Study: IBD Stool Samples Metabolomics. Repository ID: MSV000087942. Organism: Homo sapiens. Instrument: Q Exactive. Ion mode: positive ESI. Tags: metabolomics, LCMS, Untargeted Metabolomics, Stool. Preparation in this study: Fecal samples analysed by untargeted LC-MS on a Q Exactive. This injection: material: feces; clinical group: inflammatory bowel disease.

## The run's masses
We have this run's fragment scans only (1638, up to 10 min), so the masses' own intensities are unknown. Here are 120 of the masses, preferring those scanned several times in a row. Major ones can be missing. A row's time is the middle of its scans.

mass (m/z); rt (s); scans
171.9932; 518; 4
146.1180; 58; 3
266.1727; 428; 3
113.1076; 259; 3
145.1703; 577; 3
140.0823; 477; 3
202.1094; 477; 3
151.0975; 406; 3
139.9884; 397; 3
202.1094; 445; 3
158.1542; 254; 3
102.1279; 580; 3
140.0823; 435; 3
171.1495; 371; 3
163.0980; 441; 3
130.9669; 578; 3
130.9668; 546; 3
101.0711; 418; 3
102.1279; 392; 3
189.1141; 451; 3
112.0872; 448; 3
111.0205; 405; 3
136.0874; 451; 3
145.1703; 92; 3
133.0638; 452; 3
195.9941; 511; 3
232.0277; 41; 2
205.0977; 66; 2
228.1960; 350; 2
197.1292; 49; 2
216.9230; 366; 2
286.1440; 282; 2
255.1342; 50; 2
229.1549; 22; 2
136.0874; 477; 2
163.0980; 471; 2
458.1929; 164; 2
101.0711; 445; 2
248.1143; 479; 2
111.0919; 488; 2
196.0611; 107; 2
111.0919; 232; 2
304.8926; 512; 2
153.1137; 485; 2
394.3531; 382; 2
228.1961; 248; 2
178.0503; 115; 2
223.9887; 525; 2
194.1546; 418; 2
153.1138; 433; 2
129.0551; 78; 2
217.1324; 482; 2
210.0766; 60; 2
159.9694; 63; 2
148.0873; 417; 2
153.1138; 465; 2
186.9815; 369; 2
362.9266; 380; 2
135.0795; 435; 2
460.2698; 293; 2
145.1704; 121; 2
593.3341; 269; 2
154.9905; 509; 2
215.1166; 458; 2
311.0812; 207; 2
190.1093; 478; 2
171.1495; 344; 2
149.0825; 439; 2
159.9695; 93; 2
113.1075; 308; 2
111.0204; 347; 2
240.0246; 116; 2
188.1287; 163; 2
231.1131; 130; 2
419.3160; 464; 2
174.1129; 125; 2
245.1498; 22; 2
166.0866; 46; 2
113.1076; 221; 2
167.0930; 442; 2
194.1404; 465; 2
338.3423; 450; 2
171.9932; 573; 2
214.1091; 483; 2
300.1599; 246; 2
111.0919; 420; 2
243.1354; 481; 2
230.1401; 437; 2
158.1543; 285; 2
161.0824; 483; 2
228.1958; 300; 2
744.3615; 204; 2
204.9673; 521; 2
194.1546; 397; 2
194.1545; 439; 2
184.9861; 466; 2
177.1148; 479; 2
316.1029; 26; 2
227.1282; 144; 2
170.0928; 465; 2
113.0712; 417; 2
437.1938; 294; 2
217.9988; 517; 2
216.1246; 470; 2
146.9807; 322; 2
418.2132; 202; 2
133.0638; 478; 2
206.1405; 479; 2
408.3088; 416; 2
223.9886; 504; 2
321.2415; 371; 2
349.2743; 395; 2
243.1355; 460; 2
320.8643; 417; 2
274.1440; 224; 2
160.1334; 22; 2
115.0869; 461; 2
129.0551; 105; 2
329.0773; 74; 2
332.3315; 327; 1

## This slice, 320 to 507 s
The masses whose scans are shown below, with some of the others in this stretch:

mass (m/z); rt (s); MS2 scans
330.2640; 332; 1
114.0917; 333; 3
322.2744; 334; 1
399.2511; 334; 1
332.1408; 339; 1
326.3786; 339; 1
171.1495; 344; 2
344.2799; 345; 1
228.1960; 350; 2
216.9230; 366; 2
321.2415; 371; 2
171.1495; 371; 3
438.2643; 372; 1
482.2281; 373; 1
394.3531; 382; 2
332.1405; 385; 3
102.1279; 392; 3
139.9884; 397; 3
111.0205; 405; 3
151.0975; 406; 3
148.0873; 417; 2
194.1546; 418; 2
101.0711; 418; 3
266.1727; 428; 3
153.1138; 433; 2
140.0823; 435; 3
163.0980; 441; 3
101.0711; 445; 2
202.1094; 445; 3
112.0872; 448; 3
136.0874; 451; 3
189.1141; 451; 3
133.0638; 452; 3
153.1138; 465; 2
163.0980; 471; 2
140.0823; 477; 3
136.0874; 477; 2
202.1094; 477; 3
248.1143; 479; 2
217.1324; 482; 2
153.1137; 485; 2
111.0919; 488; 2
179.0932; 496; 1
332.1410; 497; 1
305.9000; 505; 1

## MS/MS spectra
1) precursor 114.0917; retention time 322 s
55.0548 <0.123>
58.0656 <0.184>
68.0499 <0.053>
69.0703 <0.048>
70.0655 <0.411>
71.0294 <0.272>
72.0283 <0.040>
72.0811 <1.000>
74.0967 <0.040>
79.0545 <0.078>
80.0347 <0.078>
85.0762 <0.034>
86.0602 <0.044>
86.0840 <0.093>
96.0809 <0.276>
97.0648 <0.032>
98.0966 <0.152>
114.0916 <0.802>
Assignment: The ion is C6H12NO+. (p = 1.00).
Peak formulas, by exact mass: 55.0548 = C4H7+ (loss of C2H5NO); 58.0656 = C3H8N+ (loss of C3H4O); 68.0499 = C4H6N+ (loss of C2H6O); 69.0703 = C5H9+ (loss of CH3NO); 70.0655 = C4H8N+ (loss of C2H4O); 72.0811 = C4H10N+ (loss of C2H2O); 79.0545 = C6H7+ (loss of H2O + NH3); 86.0602 = C4H8NO+ (loss of C2H4); 96.0809 = C6H10N+ (loss of H2O); 114.0916 = C6H12NO+ (precursor)

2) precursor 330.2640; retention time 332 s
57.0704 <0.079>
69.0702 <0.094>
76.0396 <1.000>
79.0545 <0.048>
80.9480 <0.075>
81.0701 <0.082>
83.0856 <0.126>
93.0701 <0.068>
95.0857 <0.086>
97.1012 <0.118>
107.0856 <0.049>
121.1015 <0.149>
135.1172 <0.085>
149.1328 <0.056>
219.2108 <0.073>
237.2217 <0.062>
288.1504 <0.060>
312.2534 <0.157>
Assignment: [M+H]+, C18H35NO4, CCCCCCCCCCCCCC(O)CC(=O)NCC(=O)O, 3-hydroxyhexadecanoyl glycine [level 2] Chain, branch and double-bond positions are not determined. (Organic acids and derivatives / Carboxylic acids and derivatives).
Peak formulas, by exact mass: 57.0704 = C4H9+; 69.0702 = C5H9+; 76.0396 = C2H6NO2+; 79.0545 = C6H7+; 81.0701 = C6H9+; 83.0856 = C6H11+; 93.0701 = C7H9+; 95.0857 = C7H11+; 97.1012 = C7H13+; 107.0856 = C8H11+; 121.1015 = C9H13+; 135.1172 = C10H15+; 149.1328 = C11H17+; 219.2108 = C16H27+; 237.2217 = C16H29O+ (loss of C2H7NO3); 312.2534 = C18H34NO3+ (loss of H2O)

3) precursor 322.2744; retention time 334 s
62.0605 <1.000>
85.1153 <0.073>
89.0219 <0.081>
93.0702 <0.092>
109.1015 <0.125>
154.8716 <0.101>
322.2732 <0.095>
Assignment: Lipid: NAE 18:3 (C20H35NO2, [M+H]+). The chain is known only by its carbons and double bonds.
Peak formulas, by exact mass: 62.0605 = C2H8NO+; 93.0702 = C7H9+; 109.1015 = C8H13+; 322.2732 = C20H36NO2+ (precursor)

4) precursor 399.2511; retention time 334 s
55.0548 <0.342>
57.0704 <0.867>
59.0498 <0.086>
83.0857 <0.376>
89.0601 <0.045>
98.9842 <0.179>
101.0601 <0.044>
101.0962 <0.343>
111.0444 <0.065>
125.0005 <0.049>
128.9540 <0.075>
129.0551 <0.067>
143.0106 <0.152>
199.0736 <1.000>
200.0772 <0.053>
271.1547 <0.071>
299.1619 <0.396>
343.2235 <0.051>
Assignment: Best structure, with high confidence: Tri(butoxyethyl)phosphate, CCCCOCCOP(=O)(OCCOCCCC)OCCOCCCC (C18H39O7P, [M+H]+). (p = 0.95). Class: Organic phosphoric acids and derivatives.
Structure candidates for C18H39O7P [M+H]+, most likely first: 95% Tri(butoxyethyl)phosphate, CCCCOCCOP(=O)(OCCOCCCC)OCCOCCCC; 5% none of these
Peak formulas, by exact mass: 55.0548 = C4H7+; 57.0704 = C4H9+; 59.0498 = C3H7O+; 83.0857 = C6H11+; 89.0601 = C4H9O2+; 98.9842 = H4O4P+; 101.0601 = C5H9O2+; 101.0962 = C6H13O+; 111.0444 = C6H7O2+; 125.0005 = C2H6O4P+; 129.0551 = C6H9O3+; 143.0106 = C2H8O5P+; 199.0736 = C6H16O5P+; 299.1619 = C12H28O6P+ (loss of C6H12O)

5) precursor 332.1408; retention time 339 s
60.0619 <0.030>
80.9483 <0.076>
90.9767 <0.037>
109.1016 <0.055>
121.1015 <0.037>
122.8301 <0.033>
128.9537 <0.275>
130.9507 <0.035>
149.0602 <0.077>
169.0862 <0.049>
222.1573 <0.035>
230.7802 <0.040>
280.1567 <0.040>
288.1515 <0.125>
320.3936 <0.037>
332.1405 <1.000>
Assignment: Ion formula probably C17H19FN3O3+.

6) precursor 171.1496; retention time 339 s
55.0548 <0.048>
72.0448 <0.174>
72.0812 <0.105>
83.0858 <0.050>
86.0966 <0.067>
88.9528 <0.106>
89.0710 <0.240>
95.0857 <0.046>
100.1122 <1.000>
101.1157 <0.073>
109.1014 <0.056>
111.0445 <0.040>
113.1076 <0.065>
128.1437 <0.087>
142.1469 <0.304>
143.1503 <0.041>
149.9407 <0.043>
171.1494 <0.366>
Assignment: Ion C9H19N2O+, likely [M+H]+ of C9H18N2O; structure open. (p = 0.90).
Structure candidates for C9H18N2O [M+H]+, most likely first: 4% 3-amino-N-cyclohexylpropanamide, NCCC(=O)NC1CCCCC1; 4% 1-Cyclohexyl-3-ethylurea, CCNC(=O)NC1CCCCC1; 3% 2-amino-N-cyclohexylpropanamide, CC(N)C(=O)NC1CCCCC1; 89% none of these
Peak formulas, by exact mass: 55.0548 = C4H7+ (loss of C5H12N2O); 72.0448 = C3H6NO+ (loss of C6H13N); 72.0812 = C4H10N+ (loss of C5H9NO); 83.0858 = C6H11+ (loss of C3H8N2O); 86.0966 = C5H12N+ (loss of C4H7NO); 89.0710 = C3H9N2O+ (loss of C6H10); 95.0857 = C7H11+ (loss of C2H8N2O); 100.1122 = C6H14N+ (loss of C3H5NO); 109.1014 = C8H13+ (loss of CH6N2O); 113.1076 = C6H13N2+ (loss of C3H6O); 128.1437 = C8H18N+ (loss of HNCO); 171.1494 = C9H19N2O+ (precursor)

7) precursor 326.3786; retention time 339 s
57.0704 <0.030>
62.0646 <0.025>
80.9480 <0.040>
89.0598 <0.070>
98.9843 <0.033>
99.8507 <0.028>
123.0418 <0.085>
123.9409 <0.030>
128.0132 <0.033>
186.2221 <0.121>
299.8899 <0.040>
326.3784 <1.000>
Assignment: Tentatively Didecyl-dimethylammonium, CCCCCCCCCC[N+](C)(C)CCCCCCCCCC or a related isomer (C22H48N, [M]+).

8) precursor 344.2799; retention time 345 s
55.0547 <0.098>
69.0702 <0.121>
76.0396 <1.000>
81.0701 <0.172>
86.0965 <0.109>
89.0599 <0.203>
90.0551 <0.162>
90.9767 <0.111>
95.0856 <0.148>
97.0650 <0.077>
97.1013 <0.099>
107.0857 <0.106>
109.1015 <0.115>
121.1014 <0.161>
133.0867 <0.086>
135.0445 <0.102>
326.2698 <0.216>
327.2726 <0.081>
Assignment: The ion is C19H38NO4+. (p = 1.00). Class: Carboxylic acids and derivatives.
Peak formulas, by exact mass: 55.0547 = C4H7+; 69.0702 = C5H9+; 76.0396 = C2H6NO2+; 81.0701 = C6H9+; 86.0965 = C5H12N+; 90.0551 = C3H8NO2+; 95.0856 = C7H11+; 97.0650 = C6H9O+; 97.1013 = C7H13+; 107.0857 = C8H11+; 109.1015 = C8H13+; 121.1014 = C9H13+; 135.0445 = C8H7O2+; 326.2698 = C19H36NO3+ (loss of H2O)

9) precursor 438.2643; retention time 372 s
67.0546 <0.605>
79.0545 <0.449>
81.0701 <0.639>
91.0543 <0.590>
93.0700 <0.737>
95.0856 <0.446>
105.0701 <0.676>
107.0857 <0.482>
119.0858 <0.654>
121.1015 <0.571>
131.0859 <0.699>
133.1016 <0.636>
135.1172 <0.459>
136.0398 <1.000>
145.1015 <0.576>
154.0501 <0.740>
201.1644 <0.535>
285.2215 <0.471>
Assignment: Tentatively the lipid FA 20:5 amide of 5-aminosalicylic acid (C27H35NO4, [M+H]+). (p = 0.70).
Peak formulas, by exact mass: 67.0546 = C5H7+; 79.0545 = C6H7+; 81.0701 = C6H9+; 91.0543 = C7H7+; 93.0700 = C7H9+; 95.0856 = C7H11+; 105.0701 = C8H9+; 107.0857 = C8H11+; 119.0858 = C9H11+; 121.1015 = C9H13+; 131.0859 = C10H11+; 133.1016 = C10H13+; 135.1172 = C10H15+; 136.0398 = C7H6NO2+; 145.1015 = C11H13+; 154.0501 = C7H8NO3+; 201.1644 = C15H21+; 285.2215 = C20H29O+ (loss of C7H7NO3)

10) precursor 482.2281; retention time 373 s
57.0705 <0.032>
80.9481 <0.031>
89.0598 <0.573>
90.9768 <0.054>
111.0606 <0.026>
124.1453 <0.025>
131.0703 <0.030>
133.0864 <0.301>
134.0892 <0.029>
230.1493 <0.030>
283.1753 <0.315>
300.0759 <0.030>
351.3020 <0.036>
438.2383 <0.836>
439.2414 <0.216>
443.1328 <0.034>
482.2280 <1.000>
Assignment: Appears at about the same time as scan 9, and the two masses fit one molecule, C27H35NO4, as [M+H]+ there and [M+2Na-H]+ here. Without that clue: Mass differences fit CO2 to 438.2383. Low-mass fragments fit 133.0864 C6H13O3+, 89.0598 C4H9O2+.

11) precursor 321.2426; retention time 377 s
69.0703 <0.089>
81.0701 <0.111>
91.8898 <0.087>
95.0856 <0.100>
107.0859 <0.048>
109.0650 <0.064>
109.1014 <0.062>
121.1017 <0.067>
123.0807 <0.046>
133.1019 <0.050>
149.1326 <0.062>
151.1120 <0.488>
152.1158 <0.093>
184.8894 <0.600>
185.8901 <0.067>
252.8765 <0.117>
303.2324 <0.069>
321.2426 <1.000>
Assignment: The ion is C20H33O3+. (p = 1.00).
Peak formulas, by exact mass: 69.0703 = C5H9+; 81.0701 = C6H9+; 95.0856 = C7H11+; 107.0859 = C8H11+; 109.0650 = C7H9O+; 109.1014 = C8H13+; 121.1017 = C9H13+; 123.0807 = C8H11O+ (loss of C12H22O2); 133.1019 = C10H13+ (loss of C10H20O3); 149.1326 = C11H17+ (loss of C9H16O3); 151.1120 = C10H15O+ (loss of C10H18O2); 303.2324 = C20H31O2+ (loss of H2O); 321.2426 = C20H33O3+ (precursor)

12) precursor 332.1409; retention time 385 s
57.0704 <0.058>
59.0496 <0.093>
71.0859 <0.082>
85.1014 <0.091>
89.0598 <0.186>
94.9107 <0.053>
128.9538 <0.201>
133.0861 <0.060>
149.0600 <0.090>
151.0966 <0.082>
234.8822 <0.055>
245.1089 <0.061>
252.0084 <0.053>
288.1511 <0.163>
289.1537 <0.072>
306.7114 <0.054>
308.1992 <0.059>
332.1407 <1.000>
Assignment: Ion C17H19FN3O3+, likely [M+H]+ of C17H18FN3O3; structure open. (p = 0.94). Class: Quinolines and derivatives.
Peak formulas, by exact mass: 57.0704 = C4H9+; 59.0496 = C3H7O+; 71.0859 = C5H11+; 85.1014 = C6H13+; 149.0600 = C9H9O2+ (loss of C8H10FN3O); 245.1089 = C14H14FN2O+ (loss of C3H5NO2); 288.1511 = C16H19FN3O+ (loss of CO2); 332.1407 = C17H19FN3O3+ (precursor)

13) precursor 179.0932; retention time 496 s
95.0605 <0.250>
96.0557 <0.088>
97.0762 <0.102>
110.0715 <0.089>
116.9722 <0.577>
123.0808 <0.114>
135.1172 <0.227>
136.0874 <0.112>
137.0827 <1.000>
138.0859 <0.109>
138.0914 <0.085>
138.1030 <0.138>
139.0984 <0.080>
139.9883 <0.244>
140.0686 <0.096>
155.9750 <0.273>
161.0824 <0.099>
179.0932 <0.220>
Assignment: The ion is C8H11N4O+. This scan alone may not settle the call.

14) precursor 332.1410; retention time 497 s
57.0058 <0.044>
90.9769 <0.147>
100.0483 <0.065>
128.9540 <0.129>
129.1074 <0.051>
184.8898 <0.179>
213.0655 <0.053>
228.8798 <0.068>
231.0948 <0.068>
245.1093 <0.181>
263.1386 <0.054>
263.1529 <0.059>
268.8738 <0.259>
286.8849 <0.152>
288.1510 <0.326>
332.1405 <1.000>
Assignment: Ion C17H19FN3O3+, likely [M+H]+ of C17H18FN3O3; structure open.

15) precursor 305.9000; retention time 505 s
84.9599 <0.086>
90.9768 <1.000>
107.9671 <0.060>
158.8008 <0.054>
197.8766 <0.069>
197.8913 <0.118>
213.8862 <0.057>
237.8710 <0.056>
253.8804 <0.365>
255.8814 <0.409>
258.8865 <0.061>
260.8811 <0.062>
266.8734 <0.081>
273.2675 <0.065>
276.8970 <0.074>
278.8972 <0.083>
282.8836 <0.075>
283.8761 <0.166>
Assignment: Likely inorganic or metal-containing ion. (p = 0.80)

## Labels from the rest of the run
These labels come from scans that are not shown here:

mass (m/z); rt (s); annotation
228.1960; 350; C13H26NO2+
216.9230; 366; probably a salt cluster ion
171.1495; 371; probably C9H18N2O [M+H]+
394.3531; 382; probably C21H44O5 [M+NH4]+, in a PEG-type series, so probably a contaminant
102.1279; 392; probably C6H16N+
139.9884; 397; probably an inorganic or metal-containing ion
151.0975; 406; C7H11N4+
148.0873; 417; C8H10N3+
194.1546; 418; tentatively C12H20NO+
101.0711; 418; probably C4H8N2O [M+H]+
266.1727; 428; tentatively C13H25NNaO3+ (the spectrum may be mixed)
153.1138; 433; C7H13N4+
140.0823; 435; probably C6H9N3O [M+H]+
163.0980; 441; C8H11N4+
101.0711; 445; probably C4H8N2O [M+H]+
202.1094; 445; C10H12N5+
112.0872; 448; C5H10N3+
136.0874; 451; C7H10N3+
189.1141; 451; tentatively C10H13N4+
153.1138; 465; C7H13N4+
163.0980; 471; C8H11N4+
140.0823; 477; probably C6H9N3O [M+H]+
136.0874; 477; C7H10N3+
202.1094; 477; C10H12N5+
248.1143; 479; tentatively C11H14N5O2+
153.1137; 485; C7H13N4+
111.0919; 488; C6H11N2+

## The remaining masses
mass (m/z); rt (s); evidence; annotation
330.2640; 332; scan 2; putatively 3-hydroxyhexadecanoyl glycine or an isomer, C18H35NO4 [M+H]+
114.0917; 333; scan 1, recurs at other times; C6H12NO+ (perhaps background, or a peak's tail)
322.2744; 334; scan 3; NAE 18:3, C20H35NO2 [M+H]+
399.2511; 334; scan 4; Tri(butoxyethyl)phosphate, C18H39O7P [M+H]+, usually a lab contaminant
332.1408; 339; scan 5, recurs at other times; tentatively C17H19FN3O3+ (perhaps background, or a peak's tail)
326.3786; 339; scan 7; tentatively Didecyl-dimethylammonium or an isomer, C22H48N [M]+, usually a lab contaminant
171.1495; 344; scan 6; probably C9H18N2O [M+H]+
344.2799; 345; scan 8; C19H38NO4+
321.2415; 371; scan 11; C20H33O3+
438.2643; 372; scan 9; tentatively FA 20:5 amide of 5-aminosalicylic acid, C27H35NO4 [M+H]+
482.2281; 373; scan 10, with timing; probably [M+2Na-H]+ of the molecule that gives 438.2643 (tentatively FA 20:5 amide of 5-aminosalicylic acid)
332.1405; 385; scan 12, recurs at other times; probably C17H18FN3O3 [M+H]+ (perhaps background, or a peak's tail)
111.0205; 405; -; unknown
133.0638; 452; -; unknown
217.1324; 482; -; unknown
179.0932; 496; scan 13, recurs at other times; probably C8H11N4O+ (perhaps background, or a peak's tail)
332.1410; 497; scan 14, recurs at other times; probably C17H18FN3O3 [M+H]+ (perhaps background, or a peak's tail)
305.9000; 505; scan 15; probably an inorganic or metal-containing ion

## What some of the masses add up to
- At 372 s, 2 masses probably come from one molecule, tentatively FA 20:5 amide of 5-aminosalicylic acid (C27H35NO4): 438.2643 [M+H]+ and 482.2281 [M+2Na-H]+.